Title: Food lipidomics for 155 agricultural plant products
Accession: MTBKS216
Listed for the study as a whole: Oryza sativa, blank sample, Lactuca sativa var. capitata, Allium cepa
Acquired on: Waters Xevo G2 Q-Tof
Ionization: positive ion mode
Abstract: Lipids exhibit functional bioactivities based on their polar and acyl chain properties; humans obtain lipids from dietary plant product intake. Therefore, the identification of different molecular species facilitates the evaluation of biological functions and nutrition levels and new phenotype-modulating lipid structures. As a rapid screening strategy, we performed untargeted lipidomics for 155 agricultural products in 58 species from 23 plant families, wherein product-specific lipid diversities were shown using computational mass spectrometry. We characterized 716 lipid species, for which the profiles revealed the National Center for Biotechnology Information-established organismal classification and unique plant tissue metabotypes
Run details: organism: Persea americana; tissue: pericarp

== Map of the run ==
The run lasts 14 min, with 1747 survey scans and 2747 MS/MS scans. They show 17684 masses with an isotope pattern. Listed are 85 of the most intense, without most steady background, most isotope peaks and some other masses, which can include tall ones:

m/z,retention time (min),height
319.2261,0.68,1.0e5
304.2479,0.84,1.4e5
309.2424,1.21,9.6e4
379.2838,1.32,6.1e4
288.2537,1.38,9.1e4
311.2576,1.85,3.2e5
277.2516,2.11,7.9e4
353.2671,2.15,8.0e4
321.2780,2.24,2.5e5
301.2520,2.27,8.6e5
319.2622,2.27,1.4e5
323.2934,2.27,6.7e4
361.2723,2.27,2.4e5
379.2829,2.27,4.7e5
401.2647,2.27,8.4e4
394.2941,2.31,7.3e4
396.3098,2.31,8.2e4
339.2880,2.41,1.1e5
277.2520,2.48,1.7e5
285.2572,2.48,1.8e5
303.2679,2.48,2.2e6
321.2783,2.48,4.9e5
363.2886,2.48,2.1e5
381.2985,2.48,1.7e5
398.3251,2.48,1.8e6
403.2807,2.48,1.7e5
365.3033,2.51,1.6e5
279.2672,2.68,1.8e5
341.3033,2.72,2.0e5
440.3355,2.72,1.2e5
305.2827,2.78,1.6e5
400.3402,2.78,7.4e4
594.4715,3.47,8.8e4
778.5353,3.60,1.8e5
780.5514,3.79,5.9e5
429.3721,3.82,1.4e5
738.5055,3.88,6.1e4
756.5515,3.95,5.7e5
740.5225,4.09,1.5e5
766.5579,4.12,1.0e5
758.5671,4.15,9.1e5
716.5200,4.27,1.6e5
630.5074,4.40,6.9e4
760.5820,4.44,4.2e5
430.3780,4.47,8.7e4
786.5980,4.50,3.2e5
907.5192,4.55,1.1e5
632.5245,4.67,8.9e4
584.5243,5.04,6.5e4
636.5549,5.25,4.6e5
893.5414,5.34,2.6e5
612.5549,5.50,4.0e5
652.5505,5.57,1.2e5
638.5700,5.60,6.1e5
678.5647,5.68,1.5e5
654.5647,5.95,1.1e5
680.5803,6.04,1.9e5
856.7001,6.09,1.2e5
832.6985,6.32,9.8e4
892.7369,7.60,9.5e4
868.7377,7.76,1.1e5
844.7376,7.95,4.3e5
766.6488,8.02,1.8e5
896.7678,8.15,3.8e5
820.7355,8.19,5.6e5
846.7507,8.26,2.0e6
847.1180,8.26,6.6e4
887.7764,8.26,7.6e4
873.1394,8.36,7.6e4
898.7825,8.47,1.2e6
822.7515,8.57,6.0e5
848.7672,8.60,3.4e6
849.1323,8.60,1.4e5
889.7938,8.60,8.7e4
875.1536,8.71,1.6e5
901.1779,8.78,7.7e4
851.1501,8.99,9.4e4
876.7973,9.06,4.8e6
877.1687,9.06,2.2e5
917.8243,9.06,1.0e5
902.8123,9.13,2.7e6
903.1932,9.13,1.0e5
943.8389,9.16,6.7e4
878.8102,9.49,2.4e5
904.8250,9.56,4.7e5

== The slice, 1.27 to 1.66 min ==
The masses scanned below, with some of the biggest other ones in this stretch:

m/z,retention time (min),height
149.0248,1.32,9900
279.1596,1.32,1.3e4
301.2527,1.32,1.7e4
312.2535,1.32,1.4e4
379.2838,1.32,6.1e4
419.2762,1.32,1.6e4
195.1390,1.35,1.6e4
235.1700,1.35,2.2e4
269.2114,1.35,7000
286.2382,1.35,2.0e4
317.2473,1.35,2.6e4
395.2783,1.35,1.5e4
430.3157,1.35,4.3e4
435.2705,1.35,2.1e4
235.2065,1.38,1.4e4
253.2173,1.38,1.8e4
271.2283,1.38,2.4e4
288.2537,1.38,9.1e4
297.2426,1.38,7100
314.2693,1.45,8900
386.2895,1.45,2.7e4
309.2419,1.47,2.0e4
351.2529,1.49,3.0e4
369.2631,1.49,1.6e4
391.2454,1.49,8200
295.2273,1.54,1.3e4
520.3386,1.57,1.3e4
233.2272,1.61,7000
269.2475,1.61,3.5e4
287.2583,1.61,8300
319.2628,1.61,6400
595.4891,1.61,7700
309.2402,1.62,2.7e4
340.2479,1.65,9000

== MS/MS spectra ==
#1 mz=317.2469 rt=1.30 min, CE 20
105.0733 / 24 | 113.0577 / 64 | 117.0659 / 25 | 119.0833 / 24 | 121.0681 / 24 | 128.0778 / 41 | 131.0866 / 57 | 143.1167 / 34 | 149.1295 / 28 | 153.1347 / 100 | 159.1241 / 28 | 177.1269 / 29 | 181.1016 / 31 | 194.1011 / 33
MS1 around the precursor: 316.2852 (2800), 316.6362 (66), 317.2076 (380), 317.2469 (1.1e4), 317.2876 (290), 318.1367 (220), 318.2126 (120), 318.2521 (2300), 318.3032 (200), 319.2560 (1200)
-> Ion formula probably C21H33O2+. Much of the strong signal is not assigned to this ion.

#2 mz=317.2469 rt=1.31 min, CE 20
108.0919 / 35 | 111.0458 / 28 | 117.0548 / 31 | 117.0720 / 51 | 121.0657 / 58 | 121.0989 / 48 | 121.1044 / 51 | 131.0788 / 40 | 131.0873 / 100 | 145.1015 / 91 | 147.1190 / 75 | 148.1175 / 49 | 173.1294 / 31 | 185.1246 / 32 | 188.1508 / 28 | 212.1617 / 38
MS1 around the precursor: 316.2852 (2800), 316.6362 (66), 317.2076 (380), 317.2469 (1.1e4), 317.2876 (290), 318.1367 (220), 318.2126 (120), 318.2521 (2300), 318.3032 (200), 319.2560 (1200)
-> Ion formula probably C21H33O2+. Much of the strong signal is not assigned to this ion.

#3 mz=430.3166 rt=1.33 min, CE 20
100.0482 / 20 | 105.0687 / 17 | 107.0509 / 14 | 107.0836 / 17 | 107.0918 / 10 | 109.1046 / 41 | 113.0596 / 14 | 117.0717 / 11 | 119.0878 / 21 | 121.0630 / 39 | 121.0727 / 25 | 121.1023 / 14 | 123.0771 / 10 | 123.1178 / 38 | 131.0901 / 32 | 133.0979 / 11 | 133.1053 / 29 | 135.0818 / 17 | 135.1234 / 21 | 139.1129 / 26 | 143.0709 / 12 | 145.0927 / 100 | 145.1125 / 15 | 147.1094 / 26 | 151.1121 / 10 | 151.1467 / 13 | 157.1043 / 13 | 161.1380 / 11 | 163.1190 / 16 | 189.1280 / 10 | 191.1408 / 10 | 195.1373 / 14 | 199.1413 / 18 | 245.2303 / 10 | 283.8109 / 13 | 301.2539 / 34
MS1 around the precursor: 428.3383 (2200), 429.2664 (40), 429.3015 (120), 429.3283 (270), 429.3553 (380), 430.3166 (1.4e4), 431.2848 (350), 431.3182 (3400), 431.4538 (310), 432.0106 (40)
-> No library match. No confident formula. Fragments with one fitting formula: 151.1121 C10H15O+, 143.0709 C7H11O3+, 123.1178 C9H15+.

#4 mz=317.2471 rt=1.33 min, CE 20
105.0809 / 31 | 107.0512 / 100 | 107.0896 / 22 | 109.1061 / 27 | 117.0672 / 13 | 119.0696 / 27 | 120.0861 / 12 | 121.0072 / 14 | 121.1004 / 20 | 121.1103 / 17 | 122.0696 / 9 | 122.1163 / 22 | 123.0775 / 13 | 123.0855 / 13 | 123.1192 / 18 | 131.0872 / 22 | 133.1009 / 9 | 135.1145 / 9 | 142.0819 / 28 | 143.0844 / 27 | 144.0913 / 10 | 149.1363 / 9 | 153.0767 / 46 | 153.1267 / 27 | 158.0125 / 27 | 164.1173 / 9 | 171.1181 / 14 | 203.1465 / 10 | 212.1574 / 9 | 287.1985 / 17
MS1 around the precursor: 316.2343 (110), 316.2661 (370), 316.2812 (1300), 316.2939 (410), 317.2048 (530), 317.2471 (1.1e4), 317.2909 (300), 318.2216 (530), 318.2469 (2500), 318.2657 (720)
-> Ion formula probably C21H33O2+. Much of the strong signal is not assigned to this ion.

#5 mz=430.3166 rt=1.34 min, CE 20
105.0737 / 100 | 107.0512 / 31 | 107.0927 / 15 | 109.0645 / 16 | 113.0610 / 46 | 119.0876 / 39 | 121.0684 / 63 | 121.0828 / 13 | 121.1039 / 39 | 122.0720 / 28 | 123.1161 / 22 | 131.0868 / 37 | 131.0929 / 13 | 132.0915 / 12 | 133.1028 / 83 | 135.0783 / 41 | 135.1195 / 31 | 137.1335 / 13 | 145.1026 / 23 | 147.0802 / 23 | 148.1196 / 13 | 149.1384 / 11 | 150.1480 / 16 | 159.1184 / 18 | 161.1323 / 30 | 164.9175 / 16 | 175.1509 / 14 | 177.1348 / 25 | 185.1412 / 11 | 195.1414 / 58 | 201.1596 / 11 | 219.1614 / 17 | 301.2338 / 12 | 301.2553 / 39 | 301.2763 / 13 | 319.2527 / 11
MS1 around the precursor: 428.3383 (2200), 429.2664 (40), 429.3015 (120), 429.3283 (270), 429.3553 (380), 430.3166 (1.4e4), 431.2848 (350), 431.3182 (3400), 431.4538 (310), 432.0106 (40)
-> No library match. No confident formula. Precursor loses C5H7NO3 to 301.2763. Fragments with one fitting formula: 161.1323 C12H17+, 137.1335 C10H17+, 123.1161 C9H15+.

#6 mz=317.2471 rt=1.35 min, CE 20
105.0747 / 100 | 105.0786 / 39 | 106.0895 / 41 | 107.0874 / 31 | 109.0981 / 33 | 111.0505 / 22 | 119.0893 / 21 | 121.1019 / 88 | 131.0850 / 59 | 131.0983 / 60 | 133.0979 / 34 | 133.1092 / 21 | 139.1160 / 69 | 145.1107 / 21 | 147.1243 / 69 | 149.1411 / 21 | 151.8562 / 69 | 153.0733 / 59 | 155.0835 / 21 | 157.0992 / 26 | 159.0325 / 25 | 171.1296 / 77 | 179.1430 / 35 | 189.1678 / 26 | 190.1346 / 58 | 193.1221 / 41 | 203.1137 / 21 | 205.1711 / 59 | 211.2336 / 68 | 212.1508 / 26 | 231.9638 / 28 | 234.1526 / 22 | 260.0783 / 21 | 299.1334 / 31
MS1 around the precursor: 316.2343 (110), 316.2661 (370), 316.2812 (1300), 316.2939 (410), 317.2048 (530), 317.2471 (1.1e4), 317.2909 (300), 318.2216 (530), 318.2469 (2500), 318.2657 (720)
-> Ion formula probably C21H33O2+. Much of the strong signal is not assigned to this ion.

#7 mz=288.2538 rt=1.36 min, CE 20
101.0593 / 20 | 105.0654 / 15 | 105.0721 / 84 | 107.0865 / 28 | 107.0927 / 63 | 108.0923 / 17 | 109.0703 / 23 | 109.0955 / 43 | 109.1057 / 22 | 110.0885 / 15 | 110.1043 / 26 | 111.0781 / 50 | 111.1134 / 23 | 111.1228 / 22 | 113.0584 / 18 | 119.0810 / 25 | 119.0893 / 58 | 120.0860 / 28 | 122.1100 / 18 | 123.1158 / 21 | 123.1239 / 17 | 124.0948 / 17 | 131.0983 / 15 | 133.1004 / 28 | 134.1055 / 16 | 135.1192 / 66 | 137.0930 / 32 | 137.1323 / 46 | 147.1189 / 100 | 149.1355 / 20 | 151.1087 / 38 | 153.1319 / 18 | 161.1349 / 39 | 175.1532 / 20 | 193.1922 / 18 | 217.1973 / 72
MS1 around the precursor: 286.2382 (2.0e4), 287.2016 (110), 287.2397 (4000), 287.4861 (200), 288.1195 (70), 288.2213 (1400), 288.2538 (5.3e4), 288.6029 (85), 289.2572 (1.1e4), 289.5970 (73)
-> Ion formula probably C16H34NO3+. The call may need more than this one scan. Much of the strong signal is not assigned to this ion.

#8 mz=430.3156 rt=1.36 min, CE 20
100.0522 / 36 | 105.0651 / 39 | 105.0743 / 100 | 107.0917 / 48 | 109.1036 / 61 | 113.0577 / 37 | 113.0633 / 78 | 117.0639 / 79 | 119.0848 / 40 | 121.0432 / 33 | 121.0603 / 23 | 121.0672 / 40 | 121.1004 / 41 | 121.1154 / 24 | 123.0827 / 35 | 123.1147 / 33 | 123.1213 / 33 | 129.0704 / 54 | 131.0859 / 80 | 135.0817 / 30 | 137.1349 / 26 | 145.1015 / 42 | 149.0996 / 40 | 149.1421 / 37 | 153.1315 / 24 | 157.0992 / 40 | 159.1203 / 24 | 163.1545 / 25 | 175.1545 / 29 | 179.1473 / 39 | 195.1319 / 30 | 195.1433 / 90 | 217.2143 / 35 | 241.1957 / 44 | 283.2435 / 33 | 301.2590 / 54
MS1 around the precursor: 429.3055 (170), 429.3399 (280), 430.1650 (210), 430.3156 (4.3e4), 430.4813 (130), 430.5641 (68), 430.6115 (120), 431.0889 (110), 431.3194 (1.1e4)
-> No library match. No confident formula. Fragments with one fitting formula: 163.1545 C6H19N4O+, 145.1015 C11H13+, 131.0859 C10H11+, 129.0704 C10H9+, 121.1004 C9H13+, 119.0848 C9H11+, 105.0651 C3H9N2O2+.

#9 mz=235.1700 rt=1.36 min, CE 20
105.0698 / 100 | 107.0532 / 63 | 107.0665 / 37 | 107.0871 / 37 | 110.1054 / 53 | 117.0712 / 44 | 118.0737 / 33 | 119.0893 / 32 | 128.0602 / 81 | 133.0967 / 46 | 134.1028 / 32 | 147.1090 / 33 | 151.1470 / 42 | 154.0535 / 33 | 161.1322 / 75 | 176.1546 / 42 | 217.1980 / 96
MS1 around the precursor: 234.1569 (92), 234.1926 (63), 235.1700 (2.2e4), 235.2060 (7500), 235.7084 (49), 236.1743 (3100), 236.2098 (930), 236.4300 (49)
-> Ion formula probably C15H23O2+. A better scan would help confirm this. Much of the strong signal is not assigned to this ion.

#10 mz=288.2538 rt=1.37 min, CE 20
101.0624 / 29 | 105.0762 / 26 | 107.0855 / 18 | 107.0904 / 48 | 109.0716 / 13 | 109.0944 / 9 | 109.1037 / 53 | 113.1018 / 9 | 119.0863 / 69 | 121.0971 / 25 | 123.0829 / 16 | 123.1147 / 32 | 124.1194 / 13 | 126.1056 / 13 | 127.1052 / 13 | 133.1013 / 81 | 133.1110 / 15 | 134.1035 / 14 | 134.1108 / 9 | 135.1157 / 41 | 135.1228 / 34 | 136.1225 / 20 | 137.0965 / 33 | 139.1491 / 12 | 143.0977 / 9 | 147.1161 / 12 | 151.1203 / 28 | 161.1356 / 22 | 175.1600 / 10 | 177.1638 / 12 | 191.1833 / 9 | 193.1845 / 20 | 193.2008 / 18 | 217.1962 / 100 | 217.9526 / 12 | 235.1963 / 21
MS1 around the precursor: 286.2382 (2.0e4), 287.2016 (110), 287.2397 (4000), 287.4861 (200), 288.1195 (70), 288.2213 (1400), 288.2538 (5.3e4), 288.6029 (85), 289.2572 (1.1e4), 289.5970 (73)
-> Ion formula probably C16H34NO3+. The call may need more than this one scan. Much of the strong signal is not assigned to this ion.

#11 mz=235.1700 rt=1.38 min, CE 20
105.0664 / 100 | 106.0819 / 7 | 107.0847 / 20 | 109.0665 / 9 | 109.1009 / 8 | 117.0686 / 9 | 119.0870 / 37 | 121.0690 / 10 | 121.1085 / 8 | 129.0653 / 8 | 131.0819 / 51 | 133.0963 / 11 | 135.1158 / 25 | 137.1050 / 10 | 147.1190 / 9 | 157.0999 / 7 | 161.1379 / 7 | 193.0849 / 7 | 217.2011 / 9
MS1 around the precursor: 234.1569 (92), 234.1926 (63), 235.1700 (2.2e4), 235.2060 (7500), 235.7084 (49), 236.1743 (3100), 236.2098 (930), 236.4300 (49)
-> Ion formula probably C15H23O2+. A better scan would help confirm this. Much of the strong signal is not assigned to this ion.

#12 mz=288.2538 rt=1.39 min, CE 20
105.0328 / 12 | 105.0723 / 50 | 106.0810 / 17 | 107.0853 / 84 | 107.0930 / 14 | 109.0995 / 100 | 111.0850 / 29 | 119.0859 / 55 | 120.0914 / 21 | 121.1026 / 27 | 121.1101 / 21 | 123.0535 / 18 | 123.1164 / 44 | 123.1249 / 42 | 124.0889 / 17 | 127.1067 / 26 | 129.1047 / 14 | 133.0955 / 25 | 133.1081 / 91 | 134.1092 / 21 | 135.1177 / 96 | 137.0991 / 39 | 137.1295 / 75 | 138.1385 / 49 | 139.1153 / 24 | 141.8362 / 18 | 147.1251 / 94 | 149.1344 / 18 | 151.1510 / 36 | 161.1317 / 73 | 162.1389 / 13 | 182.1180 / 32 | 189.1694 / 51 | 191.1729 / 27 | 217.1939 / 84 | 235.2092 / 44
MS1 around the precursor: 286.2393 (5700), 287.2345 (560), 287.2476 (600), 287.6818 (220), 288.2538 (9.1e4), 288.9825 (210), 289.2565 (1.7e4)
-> Ion formula probably C16H34NO3+. The call may need more than this one scan. Much of the strong signal is not assigned to this ion.

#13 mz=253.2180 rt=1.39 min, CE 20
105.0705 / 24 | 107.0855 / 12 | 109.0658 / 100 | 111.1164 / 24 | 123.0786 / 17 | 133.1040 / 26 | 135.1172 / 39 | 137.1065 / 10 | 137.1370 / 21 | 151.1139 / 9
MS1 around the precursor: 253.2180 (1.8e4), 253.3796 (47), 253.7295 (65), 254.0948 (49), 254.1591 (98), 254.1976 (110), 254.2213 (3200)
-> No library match. No confident formula. Fragments with one fitting formula: 135.1172 C10H15+, 109.0658 C7H9O+, 107.0855 C8H11+.

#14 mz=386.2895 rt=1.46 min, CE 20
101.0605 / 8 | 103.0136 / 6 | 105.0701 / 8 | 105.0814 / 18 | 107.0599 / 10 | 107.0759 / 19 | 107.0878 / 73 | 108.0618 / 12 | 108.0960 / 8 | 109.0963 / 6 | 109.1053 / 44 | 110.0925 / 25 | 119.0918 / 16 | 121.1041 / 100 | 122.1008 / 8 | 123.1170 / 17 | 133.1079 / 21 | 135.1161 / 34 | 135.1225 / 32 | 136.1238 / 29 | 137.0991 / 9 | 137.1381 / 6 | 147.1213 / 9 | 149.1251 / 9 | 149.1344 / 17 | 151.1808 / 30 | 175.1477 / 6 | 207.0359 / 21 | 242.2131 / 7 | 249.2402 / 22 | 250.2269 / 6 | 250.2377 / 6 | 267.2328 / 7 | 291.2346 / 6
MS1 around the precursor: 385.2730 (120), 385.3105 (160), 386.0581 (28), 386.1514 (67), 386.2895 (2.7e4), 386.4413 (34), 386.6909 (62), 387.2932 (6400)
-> Ion formula probably C21H40NO5+. Much of the strong signal is not assigned to this ion.

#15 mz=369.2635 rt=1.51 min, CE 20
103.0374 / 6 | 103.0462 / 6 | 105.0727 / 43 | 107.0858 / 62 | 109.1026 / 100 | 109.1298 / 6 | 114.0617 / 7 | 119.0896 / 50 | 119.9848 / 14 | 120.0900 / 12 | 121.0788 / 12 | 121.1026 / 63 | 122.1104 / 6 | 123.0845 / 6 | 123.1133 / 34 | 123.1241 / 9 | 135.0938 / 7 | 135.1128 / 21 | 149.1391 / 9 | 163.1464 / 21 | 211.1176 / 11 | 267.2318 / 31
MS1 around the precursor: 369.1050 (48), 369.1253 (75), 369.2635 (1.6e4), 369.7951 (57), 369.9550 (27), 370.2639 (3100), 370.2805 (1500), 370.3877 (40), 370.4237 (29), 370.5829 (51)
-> Ion formula probably C21H37O5+. A better scan would help confirm this.

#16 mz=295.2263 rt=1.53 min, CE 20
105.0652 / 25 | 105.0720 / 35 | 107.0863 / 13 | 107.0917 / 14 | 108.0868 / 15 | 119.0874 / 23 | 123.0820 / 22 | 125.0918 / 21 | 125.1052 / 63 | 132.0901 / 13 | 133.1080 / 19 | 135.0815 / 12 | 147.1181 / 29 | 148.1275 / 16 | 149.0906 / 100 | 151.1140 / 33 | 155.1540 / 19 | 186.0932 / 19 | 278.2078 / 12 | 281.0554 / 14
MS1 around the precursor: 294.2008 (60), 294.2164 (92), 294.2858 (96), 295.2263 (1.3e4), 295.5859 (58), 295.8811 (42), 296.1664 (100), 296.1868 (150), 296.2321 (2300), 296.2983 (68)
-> Ion formula probably C18H31O3+. A better scan would help confirm this. Much of the strong signal is not assigned to this ion.

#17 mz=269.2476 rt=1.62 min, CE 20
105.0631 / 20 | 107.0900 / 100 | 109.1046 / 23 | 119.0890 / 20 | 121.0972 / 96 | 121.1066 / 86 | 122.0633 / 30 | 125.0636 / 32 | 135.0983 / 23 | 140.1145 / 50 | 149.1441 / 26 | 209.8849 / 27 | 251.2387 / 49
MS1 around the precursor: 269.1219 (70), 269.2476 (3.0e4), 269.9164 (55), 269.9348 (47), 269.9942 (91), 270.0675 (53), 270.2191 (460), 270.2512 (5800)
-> Ion formula probably C17H33O2+. A better scan would help confirm this. Much of the strong signal is not assigned to this ion.

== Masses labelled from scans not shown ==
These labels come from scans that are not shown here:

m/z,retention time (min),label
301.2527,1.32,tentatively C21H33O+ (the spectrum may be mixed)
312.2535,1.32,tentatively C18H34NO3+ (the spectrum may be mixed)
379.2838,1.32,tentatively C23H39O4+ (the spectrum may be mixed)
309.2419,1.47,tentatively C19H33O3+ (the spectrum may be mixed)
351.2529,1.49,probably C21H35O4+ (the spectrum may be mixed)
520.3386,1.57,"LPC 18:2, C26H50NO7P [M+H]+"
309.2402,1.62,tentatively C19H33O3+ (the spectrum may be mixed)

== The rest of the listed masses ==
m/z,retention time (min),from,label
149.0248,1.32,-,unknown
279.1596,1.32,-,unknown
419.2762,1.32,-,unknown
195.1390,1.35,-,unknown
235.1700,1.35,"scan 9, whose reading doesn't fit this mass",unknown
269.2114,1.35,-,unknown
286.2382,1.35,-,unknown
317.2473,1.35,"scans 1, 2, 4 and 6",tentatively C21H33O2+ (the spectrum may be mixed)
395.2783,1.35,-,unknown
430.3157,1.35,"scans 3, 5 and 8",unknown
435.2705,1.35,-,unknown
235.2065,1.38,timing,probably [M+H-2H2O]+ of the molecule that gives 288.2537 (tentatively C16H30O3)
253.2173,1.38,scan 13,unknown
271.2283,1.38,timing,probably [M+H]+ of the molecule that gives 288.2537 (tentatively C16H30O3)
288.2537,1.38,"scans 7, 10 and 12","tentatively C16H34NO3+ (the spectrum may be mixed), which with 271.2283 and 235.2065 fits [M+NH4]+ of C16H30O3"
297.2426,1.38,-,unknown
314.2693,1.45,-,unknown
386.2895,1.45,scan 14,tentatively C21H40NO5+ (the spectrum may be mixed)
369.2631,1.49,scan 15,tentatively C21H37O5+
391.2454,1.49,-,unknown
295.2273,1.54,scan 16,tentatively C18H31O3+ (the spectrum may be mixed)
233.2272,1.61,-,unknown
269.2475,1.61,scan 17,tentatively C17H33O2+ (the spectrum may be mixed)
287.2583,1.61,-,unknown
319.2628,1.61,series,"probably a PEG-type polymer or detergent, in a series with steps of C2H4O"
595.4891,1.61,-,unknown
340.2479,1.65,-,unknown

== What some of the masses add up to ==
- At 1.38 min, 3 masses probably come from one molecule, C16H30O3: 288.2537 [M+NH4]+, 271.2283 [M+H]+ and 235.2065 [M+H-2H2O]+.